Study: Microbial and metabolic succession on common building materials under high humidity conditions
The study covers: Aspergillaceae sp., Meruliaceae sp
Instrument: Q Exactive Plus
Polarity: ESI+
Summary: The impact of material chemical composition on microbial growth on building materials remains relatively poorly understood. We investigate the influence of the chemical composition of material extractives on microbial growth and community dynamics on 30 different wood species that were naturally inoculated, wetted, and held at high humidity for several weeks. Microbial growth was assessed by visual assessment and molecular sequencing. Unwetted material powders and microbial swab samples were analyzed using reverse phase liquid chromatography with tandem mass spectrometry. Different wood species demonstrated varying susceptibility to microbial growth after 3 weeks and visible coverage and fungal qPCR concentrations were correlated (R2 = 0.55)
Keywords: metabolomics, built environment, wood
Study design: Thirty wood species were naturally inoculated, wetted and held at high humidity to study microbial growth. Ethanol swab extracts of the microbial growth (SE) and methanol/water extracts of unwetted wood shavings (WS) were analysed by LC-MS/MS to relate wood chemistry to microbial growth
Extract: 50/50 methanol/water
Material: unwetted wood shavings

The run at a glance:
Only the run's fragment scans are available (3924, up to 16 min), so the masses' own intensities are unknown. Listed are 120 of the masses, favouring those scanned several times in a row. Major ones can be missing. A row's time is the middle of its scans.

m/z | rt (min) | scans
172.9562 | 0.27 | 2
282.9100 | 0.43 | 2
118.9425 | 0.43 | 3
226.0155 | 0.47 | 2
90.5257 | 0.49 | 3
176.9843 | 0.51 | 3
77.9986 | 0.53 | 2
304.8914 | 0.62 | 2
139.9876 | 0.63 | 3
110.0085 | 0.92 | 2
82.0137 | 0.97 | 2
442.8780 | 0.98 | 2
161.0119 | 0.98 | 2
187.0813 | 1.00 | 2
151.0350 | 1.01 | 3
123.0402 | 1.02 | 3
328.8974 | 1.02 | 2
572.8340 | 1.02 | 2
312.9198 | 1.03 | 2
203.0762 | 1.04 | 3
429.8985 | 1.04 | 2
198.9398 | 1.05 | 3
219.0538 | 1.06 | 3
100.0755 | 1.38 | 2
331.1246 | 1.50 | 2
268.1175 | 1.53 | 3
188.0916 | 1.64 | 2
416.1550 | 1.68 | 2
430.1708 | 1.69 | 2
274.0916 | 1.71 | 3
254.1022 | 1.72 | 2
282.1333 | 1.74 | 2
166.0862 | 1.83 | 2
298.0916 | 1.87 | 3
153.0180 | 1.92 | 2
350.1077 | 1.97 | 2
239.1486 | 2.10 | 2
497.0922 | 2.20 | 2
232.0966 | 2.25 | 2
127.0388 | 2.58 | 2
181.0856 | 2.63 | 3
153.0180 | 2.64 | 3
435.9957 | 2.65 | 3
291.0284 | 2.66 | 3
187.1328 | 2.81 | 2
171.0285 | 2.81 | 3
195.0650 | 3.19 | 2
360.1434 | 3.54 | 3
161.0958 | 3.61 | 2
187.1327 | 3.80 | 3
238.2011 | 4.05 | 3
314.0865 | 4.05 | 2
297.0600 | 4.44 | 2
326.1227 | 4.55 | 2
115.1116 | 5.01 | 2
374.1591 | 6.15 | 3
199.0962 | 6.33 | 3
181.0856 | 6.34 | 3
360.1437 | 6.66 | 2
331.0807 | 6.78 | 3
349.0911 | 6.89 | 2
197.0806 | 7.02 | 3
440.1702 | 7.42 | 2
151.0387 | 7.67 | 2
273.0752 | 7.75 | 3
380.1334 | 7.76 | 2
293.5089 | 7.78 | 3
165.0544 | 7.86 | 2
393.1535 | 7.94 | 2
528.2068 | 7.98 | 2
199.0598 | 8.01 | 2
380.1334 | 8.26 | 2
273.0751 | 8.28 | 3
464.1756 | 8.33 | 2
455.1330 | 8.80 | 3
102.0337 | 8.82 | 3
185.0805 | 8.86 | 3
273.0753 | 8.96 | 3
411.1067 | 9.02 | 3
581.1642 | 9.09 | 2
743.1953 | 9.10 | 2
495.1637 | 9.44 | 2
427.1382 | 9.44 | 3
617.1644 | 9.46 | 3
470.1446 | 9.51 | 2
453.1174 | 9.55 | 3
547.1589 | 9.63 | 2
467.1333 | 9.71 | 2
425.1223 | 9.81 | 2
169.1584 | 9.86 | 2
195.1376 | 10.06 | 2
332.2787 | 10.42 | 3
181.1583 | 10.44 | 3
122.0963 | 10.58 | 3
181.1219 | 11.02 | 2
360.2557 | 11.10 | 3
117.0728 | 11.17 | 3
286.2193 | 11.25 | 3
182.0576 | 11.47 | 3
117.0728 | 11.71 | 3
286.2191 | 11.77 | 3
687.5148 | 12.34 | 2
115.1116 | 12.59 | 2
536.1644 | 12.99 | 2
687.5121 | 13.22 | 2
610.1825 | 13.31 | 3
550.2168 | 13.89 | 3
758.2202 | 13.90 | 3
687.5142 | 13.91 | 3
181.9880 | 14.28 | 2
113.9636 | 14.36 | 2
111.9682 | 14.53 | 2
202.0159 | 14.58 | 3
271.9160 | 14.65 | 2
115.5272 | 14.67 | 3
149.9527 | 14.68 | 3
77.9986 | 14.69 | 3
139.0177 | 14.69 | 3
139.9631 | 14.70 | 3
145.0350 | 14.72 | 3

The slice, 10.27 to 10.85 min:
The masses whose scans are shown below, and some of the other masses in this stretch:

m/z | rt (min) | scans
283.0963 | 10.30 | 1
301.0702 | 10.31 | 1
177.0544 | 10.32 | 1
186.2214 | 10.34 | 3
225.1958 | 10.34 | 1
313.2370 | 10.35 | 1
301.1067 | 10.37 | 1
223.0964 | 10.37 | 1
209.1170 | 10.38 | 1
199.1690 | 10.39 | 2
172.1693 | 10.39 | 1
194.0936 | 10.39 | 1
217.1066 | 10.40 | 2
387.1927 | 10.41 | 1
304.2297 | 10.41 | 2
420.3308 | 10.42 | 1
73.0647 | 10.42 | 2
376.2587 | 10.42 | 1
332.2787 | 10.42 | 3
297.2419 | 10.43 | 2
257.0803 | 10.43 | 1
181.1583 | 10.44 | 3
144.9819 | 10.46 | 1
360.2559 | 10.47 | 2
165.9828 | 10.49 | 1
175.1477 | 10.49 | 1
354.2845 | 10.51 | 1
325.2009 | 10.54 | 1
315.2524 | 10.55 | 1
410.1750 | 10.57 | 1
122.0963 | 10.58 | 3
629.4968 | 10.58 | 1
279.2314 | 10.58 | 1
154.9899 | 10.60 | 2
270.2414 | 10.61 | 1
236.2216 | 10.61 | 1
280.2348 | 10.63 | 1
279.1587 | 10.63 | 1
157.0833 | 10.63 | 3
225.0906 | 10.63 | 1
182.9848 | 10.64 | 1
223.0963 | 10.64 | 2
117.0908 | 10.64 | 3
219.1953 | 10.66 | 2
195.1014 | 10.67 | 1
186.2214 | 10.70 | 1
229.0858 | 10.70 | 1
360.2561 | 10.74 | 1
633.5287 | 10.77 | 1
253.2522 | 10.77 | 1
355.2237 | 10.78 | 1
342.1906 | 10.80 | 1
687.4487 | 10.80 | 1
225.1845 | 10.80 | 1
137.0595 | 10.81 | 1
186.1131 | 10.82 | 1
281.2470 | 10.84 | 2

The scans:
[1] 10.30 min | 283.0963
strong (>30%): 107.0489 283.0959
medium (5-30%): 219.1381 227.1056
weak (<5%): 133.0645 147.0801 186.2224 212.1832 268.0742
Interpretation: Ion C17H15O4+, likely [M+H]+ of C17H14O4; structure open.
Peak assignments:
- 283.0959 = precursor
- 227.1056 = C15H15O2+ (loss of C2O2)
- 147.0801 = C10H11O+
- 133.0645 = C9H9O+
- 107.0489 = C7H7O+

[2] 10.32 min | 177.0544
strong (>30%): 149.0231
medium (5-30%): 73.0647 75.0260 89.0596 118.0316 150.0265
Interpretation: Likely Monoethyl phthalate, CCOC(=O)c1ccccc1C(=O)O or a close isomer (C10H10O4, [M+H-H2O]+).
Candidates for C10H10O4 [M+H-H2O]+, with the chance of each:
- Monoethyl phthalate, CCOC(=O)c1ccccc1C(=O)O (0.18)
- something else (0.82)
Peak assignments:
- 149.0231 = C8H5O3+ (loss of C2H4)

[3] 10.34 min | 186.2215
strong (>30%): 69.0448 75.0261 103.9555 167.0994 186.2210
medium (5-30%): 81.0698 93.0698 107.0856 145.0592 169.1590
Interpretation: Ion formula probably C12H28N+. A better scan would help confirm this. Much of the strong signal is not assigned to this ion.

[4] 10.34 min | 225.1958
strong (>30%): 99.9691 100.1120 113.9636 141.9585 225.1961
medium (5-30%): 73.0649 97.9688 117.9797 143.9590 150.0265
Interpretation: Ion formula probably C13H25N2O+. Much of the strong signal is not assigned to this ion.

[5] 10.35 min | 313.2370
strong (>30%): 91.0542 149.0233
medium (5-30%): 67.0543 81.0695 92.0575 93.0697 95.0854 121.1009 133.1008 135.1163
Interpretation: Composition C18H33O4+; not identified further.
Peak assignments:
- 135.1163 = C10H15+
- 133.1008 = C10H13+
- 121.1009 = C9H13+
- 95.0854 = C7H11+
- 93.0697 = C7H9+
- 91.0542 = C7H7+
- 81.0695 = C6H9+
- 67.0543 = C5H7+

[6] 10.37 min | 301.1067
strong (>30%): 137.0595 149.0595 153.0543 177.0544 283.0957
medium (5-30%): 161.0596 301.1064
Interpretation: Ion C17H17O5+, likely [M+H]+ of C17H16O5; structure open.
Candidates for C17H16O5 [M+H]+, with the chance of each:
- Variabilin, COc1ccc2c(c1)OCC1(O)c3ccc(OC)cc3OC21 (0.19)
- something else (0.81)
Peak assignments:
- 301.1064 = precursor
- 283.0957 = C17H15O4+ (loss of H2O)
- 177.0544 = C10H9O3+
- 161.0596 = C10H9O2+
- 153.0543 = C8H9O3+
- 149.0595 = C9H9O2+
- 137.0595 = C8H9O2+

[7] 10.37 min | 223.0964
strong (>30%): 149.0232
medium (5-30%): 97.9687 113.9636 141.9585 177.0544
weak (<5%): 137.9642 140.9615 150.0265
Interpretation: [M+H]+ of C12H14O4; best candidate, uncertain: Diethyl phthalate, CCOC(=O)c1ccccc1C(=O)OCC. Likely class: Benzene and substituted derivatives.
Candidates for C12H14O4 [M+H]+, with the chance of each:
- Diethyl phthalate, CCOC(=O)c1ccccc1C(=O)OCC (0.63)
- something else (0.37)
Peak assignments:
- 177.0544 = C10H9O3+ (loss of C2H6O)
- 149.0232 = C8H5O3+ (loss of C4H10O)

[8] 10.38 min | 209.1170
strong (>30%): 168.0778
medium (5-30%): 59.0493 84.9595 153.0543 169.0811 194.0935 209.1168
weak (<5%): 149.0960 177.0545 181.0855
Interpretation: Ion C12H17O3+, likely [M+H]+ of C12H16O3; structure open. Likely class: Phenol ethers.
Candidates for C12H16O3 [M+H]+, with the chance of each:
- Elemicin, C=CCc1cc(OC)c(OC)c(OC)c1 (0.50)
- gamma-Asarone, C=CCc1cc(OC)c(OC)cc1OC (0.22)
- something else (0.28)
Peak assignments:
- 209.1168 = precursor
- 194.0935 = C11H14O3+•
- 181.0855 = C10H13O3+ (loss of C2H4)
- 168.0778 = C9H12O3+•
- 153.0543 = C8H9O3+ (loss of C4H8)
- 59.0493 = C3H7O+

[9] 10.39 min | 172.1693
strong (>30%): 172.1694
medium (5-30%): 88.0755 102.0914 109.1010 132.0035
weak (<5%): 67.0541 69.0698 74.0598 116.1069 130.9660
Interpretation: Ion C10H22NO+, likely [M+H]+ of C10H21NO; structure open.
Candidates for C10H21NO [M+H]+, with the chance of each:
- Decanamide, CCCCCCCCCC(N)=O (0.23)
- something else (0.77)
Peak assignments:
- 172.1694 = precursor
- 116.1069 = C6H14NO+ (loss of C4H8)
- 109.1010 = C8H13+
- 102.0914 = C5H12NO+ (loss of C5H10)
- 88.0755 = C4H10NO+ (loss of C6H12)
- 74.0598 = C3H8NO+ (loss of C7H14)
- 69.0698 = C5H9+
- 67.0541 = C5H7+

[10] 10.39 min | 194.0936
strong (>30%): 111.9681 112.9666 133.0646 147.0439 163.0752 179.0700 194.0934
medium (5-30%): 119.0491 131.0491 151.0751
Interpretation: Probably not a sample metabolite as such: calcium adduct ion, CaC5H18N2O3+.

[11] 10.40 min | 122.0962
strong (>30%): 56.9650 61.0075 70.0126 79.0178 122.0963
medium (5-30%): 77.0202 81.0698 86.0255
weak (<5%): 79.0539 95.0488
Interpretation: Ion formula probably C8H12N+. This ion alone may not settle the call.

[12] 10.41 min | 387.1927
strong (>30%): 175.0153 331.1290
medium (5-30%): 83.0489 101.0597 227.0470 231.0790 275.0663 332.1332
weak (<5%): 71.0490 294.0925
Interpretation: Ion formula probably C21H27N2O5+.
Peak assignments:
- 331.1290 = C17H19N2O5+ (loss of C4H8)
- 275.0663 = C13H11N2O5+
- 101.0597 = C5H9O2+
- 83.0489 = C5H7O+
- 71.0490 = C4H7O+

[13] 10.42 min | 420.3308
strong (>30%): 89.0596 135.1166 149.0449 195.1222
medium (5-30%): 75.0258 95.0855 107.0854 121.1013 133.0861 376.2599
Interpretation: Ion C22H46NO6+, likely [M+NH4]+ of C22H42O6; structure open.
Peak assignments:
- 195.1222 = C8H19O5+
- 149.0449 = C5H9O5+
- 135.1166 = C10H15+
- 121.1013 = C9H13+
- 107.0854 = C8H11+
- 95.0855 = C7H11+

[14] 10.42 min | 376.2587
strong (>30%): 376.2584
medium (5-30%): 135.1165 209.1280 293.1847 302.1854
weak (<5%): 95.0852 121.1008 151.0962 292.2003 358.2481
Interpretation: Ion C21H34N3O3+, likely [M+H]+ of C21H33N3O3; structure open.
Candidates for C21H33N3O3 [M+H]+, with the chance of each:
- CC(C)(C)C(=O)Nc1cc(NC(=O)C(C)(C)C)cc(NC(=O)C(C)(C)C)c1 (0.47)
- N-[3,5-bis(2-methylbutanoylamino)phenyl]-2-methylbutanamide, CCC(C)C(=O)Nc1cc(NC(=O)C(C)CC)cc(NC(=O)C(C)CC)c1 (0.03)
- CC(C)CC(=O)Nc1cc(NC(=O)C(C)(C)C)cc(NC(=O)C(C)(C)C)c1 (0.03)
- something else (0.47)
Peak assignments:
- 376.2584 = precursor
- 358.2481 = C21H32N3O2+ (loss of H2O)
- 302.1854 = C17H24N3O2+ (loss of C4H10O)
- 293.1847 = C16H25N2O3+ (loss of C5H9N)
- 292.2003 = C16H26N3O2+ (loss of C5H8O)
- 209.1280 = C11H17N2O2+
- 135.1165 = C10H15+
- 121.1008 = C9H13+
- 95.0852 = C7H11+

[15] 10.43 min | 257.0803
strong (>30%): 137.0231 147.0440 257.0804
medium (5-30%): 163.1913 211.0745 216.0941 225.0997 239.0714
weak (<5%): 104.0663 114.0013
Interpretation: [M+H]+ of C15H12O4; a weak lead is isoliquiritigenin, O=C(C=Cc1ccc(O)cc1)c1ccc(O)cc1O or something close to it.
Candidates for C15H12O4 [M+H]+, with the chance of each:
- isoliquiritigenin, O=C(C=Cc1ccc(O)cc1)c1ccc(O)cc1O (0.33)
- O=C1C(=C2C=CC(O)=CC2)COc2cc(O)ccc21 (0.09)
- Liquiritigenin, O=C1CC(c2ccc(O)cc2)Oc2cc(O)ccc21 (0.08)
- something else (0.50)
Peak assignments:
- 257.0804 = precursor
- 211.0745 = C14H11O2+ (loss of CH2O2)
- 147.0440 = C9H7O2+
- 137.0231 = C7H5O3+

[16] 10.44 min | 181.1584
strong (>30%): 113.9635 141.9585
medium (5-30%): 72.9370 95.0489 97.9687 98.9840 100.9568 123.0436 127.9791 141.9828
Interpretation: Composition C12H21O+; not identified further. This ion alone may not settle the call. Much of the strong signal is not assigned to this ion.

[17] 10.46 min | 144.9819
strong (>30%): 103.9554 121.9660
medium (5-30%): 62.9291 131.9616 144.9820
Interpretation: Reads as inorganic or metal-containing ion.

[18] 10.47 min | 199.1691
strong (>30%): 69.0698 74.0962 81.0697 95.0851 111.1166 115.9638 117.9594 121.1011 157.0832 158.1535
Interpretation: Ion C12H23O2+, likely [M+H]+ of C12H22O2; structure open.
Peak assignments:
- 121.1011 = C9H13+
- 111.1166 = C8H15+ (loss of C4H8O2)
- 95.0851 = C7H11+
- 81.0697 = C6H9+
- 69.0698 = C5H9+

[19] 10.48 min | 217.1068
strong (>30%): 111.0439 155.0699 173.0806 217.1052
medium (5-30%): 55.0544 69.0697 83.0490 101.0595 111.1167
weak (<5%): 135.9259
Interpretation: [M+H]+ of C10H16O5; a weak lead is Lactone G (AA-DEG), O=C1CCCCC(=O)OCCOCCO1 or something close to it.
Candidates, with the chance of each:
- Lactone G (AA-DEG), O=C1CCCCC(=O)OCCOCCO1 as [M+H]+ (0.47)
- bis(2-hydroxyethyl) hexanedioate, O=C(CCCCC(=O)OCCO)OCCO as [M+H-H2O]+ (0.07)
- 6-[2-(2-hydroxyethoxy)ethoxy]-6-oxohexanoic acid, O=C(O)CCCCC(=O)OCCOCCO as [M+H-H2O]+ (0.06)
- something else (0.40)
Peak assignments:
- 217.1052 = precursor
- 173.0806 = C8H13O4+ (loss of C2H4O)
- 155.0699 = C8H11O3+ (loss of C2H6O2)
- 111.1167 = C8H15+
- 111.0439 = C6H7O2+
- 101.0595 = C5H9O2+
- 83.0490 = C5H7O+
- 69.0697 = C5H9+
- 55.0544 = C4H7+

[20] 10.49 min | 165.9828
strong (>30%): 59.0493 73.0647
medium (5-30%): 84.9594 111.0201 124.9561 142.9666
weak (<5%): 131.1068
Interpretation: Reads as inorganic or metal-containing ion. A better scan would help confirm this.

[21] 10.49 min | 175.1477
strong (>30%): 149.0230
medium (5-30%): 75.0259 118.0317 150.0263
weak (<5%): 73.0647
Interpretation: Composition C13H19+; not identified further. A better scan would help confirm this. Much of the strong signal is not assigned to this ion.

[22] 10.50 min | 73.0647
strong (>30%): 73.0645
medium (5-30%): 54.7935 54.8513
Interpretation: Composition C4H9O+; not identified further. A better scan would help confirm this.

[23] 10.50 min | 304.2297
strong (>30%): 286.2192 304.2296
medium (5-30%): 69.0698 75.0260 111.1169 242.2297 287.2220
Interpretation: Precursor loses H2O to 286.2192. Candidate ion formulas, none certain: C16H34NO2S+ 0.52. Top candidate: [M+H]+ of C16H33NO2S. Assuming C16H34NO2S+: fragments: 286.2192 C16H32NOS+, 111.1169 C8H15+, 75.0260 C3H7S+, 69.0698 C5H9+.

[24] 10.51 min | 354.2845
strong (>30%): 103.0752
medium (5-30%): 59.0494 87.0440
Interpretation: Ion C17H40NO6+, likely [M+NH4]+ of C17H36O6; structure open. Likely class: Organooxygen compounds.
Candidates for C17H36O6 [M+NH4]+, with the chance of each:
- CCCCOCCOCCOCOCCOCCOCCCC (0.42)
- something else (0.58)
Peak assignments:
- 103.0752 = C5H11O2+
- 87.0440 = C4H7O2+
- 59.0494 = C3H7O+

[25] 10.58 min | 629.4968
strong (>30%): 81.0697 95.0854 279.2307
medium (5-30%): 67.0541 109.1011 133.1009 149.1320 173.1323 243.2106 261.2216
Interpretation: Composition C36H69O8+; not identified further.
Peak assignments:
- 279.2307 = C18H31O2+
- 261.2216 = C18H29O+
- 243.2106 = C18H27+
- 173.1323 = C13H17+
- 149.1320 = C11H17+
- 133.1009 = C10H13+
- 109.1011 = C8H13+
- 95.0854 = C7H11+
- 81.0697 = C6H9+
- 67.0541 = C5H7+

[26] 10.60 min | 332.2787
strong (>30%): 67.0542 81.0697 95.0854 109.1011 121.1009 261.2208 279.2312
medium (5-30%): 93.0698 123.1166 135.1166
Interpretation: Ion C18H38NO4+, likely [M+NH4]+ of C18H34O4; structure open.
Peak assignments:
- 279.2312 = C18H31O2+ (loss of 2 H2O + NH3)
- 261.2208 = C18H29O+
- 135.1166 = C10H15+
- 123.1166 = C9H15+
- 121.1009 = C9H13+
- 109.1011 = C8H13+
- 95.0854 = C7H11+
- 93.0698 = C7H9+
- 81.0697 = C6H9+
- 67.0542 = C5H7+

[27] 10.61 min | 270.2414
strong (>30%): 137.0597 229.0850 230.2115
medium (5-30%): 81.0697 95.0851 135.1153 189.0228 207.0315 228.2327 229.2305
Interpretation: Small ions: 95.0851 C7H11+, 81.0697 C6H9+.

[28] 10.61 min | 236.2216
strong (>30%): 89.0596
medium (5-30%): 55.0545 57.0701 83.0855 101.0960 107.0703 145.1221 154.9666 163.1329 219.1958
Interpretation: Likely 1-[2-(2-butoxyethoxy)ethoxy]butane, CCCCOCCOCCOCCCC (C12H26O3, [M+NH4]+). Likely class: Organooxygen compounds.
Candidates for C12H26O3 [M+NH4]+, with the chance of each:
- 1-[2-(2-butoxyethoxy)ethoxy]butane, CCCCOCCOCCOCCCC (0.74)
- something else (0.26)
Peak assignments:
- 219.1958 = C12H27O3+ (loss of NH3)
- 163.1329 = C8H19O3+ (piece *OCCOCCOCCCC)
- 107.0703 = C4H11O3+
- 101.0960 = C6H13O+ (piece *CCOCCCC)
- 83.0855 = C6H11+
- 57.0701 = C4H9+ (piece *CCCC)
- 55.0545 = C4H7+

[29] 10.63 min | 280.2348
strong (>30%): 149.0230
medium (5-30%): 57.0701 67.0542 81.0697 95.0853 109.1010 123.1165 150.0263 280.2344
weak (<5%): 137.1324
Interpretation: Composition C18H31O2+; not identified further. The selected precursor is its M+1 isotope peak.

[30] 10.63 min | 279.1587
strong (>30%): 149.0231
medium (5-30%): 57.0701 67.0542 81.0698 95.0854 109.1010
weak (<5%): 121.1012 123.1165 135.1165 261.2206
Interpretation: Level 3: C16H22O4 | [M+H]+ | Dibutyl phthalate or isomer | CCCCOC(=O)c1ccccc1C(=O)OCCCC. Belongs to Benzenoids > Benzene and substituted derivatives.
Peak assignments:
- 149.0231 = C8H5O3+
- 135.1165 = C10H15+
- 123.1165 = C9H15+
- 121.1012 = C9H13+
- 109.1010 = C8H13+
- 95.0854 = C7H11+
- 81.0698 = C6H9+
- 67.0542 = C5H7+

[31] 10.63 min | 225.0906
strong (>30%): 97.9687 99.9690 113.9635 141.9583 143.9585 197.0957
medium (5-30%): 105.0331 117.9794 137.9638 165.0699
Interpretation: Ion formula probably C15H13O2+. A better scan would help confirm this. Much of the strong signal is not assigned to this ion.

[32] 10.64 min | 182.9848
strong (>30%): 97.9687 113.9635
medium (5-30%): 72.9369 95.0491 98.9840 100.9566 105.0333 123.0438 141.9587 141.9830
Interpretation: Reads as inorganic or metal-containing ion.

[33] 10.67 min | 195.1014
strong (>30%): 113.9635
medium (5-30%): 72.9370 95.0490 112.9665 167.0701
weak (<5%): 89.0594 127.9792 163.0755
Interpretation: Ion C11H15O3+, likely [M+H]+ of C11H14O3; structure open. Much of the strong signal is not assigned to this ion.

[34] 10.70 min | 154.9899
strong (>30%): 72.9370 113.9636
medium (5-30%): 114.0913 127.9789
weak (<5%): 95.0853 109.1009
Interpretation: Reads as inorganic or metal-containing ion.

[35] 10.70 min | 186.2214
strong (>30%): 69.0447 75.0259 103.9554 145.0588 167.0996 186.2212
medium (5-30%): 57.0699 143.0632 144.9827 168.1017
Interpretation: Composition C12H28N+; not identified further. A better scan would help confirm this. Much of the strong signal is not assigned to this ion.

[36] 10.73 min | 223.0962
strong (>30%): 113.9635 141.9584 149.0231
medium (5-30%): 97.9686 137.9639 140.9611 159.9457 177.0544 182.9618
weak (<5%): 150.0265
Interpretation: [M+H]+ of C12H14O4; best candidate, uncertain: Diethyl phthalate, CCOC(=O)c1ccccc1C(=O)OCC. Much of the strong signal is not assigned to this ion.

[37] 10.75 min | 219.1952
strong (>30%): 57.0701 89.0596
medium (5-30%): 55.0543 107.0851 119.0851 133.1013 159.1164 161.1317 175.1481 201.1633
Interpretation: Ion C12H27O3+, likely [M+H]+ of C12H26O3; structure open. Likely class: Organooxygen compounds.
Peak assignments:
- 107.0851 = C8H11+
- 57.0701 = C4H9+
- 55.0543 = C4H7+

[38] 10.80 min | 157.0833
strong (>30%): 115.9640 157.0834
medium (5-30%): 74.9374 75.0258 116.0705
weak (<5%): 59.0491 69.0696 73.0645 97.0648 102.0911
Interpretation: Ion formula probably C6H14NaO3+. The call may need more than this one scan.

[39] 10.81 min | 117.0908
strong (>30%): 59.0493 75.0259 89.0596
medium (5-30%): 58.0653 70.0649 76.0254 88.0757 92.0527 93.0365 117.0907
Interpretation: Precursor loses C2H4 to 89.0596. Small ions: 89.0596 C4H9O2+, 88.0757 C4H10NO+, 70.0649 C4H8N+, 59.0493 C3H7O+, 58.0653 C3H8N+.

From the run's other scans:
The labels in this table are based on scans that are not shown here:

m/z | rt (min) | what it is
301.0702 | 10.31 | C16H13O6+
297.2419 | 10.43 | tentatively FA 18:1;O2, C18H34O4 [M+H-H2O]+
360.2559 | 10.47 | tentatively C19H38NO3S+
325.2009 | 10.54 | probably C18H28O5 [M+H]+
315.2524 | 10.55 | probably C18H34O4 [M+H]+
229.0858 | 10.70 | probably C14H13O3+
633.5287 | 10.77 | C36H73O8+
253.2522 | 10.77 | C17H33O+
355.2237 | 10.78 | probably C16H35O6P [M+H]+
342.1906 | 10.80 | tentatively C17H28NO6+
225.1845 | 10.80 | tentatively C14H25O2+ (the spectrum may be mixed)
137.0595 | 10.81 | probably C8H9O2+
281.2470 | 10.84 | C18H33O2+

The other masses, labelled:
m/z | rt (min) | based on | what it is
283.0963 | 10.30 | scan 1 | probably C17H14O4 [M+H]+
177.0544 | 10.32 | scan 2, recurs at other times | likely Monoethyl phthalate or an isomer, C10H10O4 [M+H-H2O]+, usually a lab contaminant (perhaps background, or a peak's tail)
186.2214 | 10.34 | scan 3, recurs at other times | tentatively C12H28N+ (the spectrum may be mixed) (perhaps background, or a peak's tail)
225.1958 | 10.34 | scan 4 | tentatively C13H25N2O+ (the spectrum may be mixed)
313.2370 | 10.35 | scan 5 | C18H33O4+
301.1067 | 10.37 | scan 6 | probably C17H16O5 [M+H]+
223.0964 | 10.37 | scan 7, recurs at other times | tentatively Diethyl phthalate, C12H14O4 [M+H]+, usually a lab contaminant (perhaps background, or a peak's tail)
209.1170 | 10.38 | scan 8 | probably C12H16O3 [M+H]+
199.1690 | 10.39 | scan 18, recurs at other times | probably C12H22O2 [M+H]+ (perhaps background, or a peak's tail)
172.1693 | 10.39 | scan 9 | probably C10H21NO [M+H]+
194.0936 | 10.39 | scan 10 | probably a calcium adduct ion
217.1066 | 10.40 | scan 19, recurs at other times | tentatively Lactone G (AA-DEG) or an isomer, C10H16O5 [M+H]+, usually a lab contaminant (perhaps background, or a peak's tail)
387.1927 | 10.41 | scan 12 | tentatively C21H27N2O5+
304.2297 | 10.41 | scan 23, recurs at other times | unknown (perhaps background, or a peak's tail)
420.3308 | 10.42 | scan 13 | probably C22H42O6 [M+NH4]+
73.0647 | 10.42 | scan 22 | probably C4H9O+
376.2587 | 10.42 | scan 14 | probably C21H33N3O3 [M+H]+
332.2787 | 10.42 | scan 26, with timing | probably [M+NH4]+ of the molecule that gives 297.2419 (tentatively FA 18:1;O2)
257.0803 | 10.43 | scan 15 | tentatively isoliquiritigenin or an isomer, C15H12O4 [M+H]+
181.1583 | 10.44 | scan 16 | probably C12H21O+ (the spectrum may be mixed)
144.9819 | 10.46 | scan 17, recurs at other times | probably an inorganic or metal-containing ion (perhaps background, or a peak's tail)
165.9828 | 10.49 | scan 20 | probably an inorganic or metal-containing ion
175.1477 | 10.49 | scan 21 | probably C13H19+ (the spectrum may be mixed)
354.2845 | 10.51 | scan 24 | probably C17H36O6 [M+NH4]+
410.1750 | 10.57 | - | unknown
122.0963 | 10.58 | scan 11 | tentatively C8H12N+
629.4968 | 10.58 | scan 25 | C36H69O8+
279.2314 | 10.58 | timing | probably [M+H-2H2O]+ of the molecule that gives 315.2524 (C18H34O4)
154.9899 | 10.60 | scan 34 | probably an inorganic or metal-containing ion
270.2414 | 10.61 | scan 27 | unknown
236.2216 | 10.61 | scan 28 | likely 1-[2-(2-butoxyethoxy)ethoxy]butane, C12H26O3 [M+NH4]+, usually a lab contaminant
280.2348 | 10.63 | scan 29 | perhaps an isotope peak of C18H31O2+
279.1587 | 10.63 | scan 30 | tentatively Dibutyl phthalate or an isomer, C16H22O4 [M+H]+, usually a lab contaminant
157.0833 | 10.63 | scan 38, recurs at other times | tentatively C6H14NaO3+ (perhaps background, or a peak's tail)
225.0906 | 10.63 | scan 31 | tentatively C15H13O2+ (the spectrum may be mixed)
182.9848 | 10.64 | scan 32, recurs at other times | probably an inorganic or metal-containing ion (perhaps background, or a peak's tail)
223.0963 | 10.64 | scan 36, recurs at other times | tentatively Diethyl phthalate, C12H14O4 [M+H]+ (the spectrum may be mixed), usually a lab contaminant (perhaps background, or a peak's tail)
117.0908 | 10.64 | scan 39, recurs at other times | unknown (perhaps background, or a peak's tail)
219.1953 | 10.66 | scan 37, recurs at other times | probably C12H26O3 [M+H]+ (perhaps background, or a peak's tail)
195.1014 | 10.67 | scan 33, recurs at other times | probably C11H14O3 [M+H]+ (the spectrum may be mixed) (perhaps background, or a peak's tail)
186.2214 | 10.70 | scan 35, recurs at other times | probably C12H28N+ (the spectrum may be mixed) (perhaps background, or a peak's tail)
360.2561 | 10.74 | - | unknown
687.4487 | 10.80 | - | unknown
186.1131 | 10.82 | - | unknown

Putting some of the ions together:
- At 10.43 min, 2 masses probably come from one molecule, tentatively FA 18:1;O2 (C18H34O4): 297.2419 [M+H-H2O]+ and 332.2787 [M+NH4]+.
- At 10.55 min, 2 masses probably come from one molecule, C18H34O4: 315.2524 [M+H]+ and 279.2314 [M+H-2H2O]+.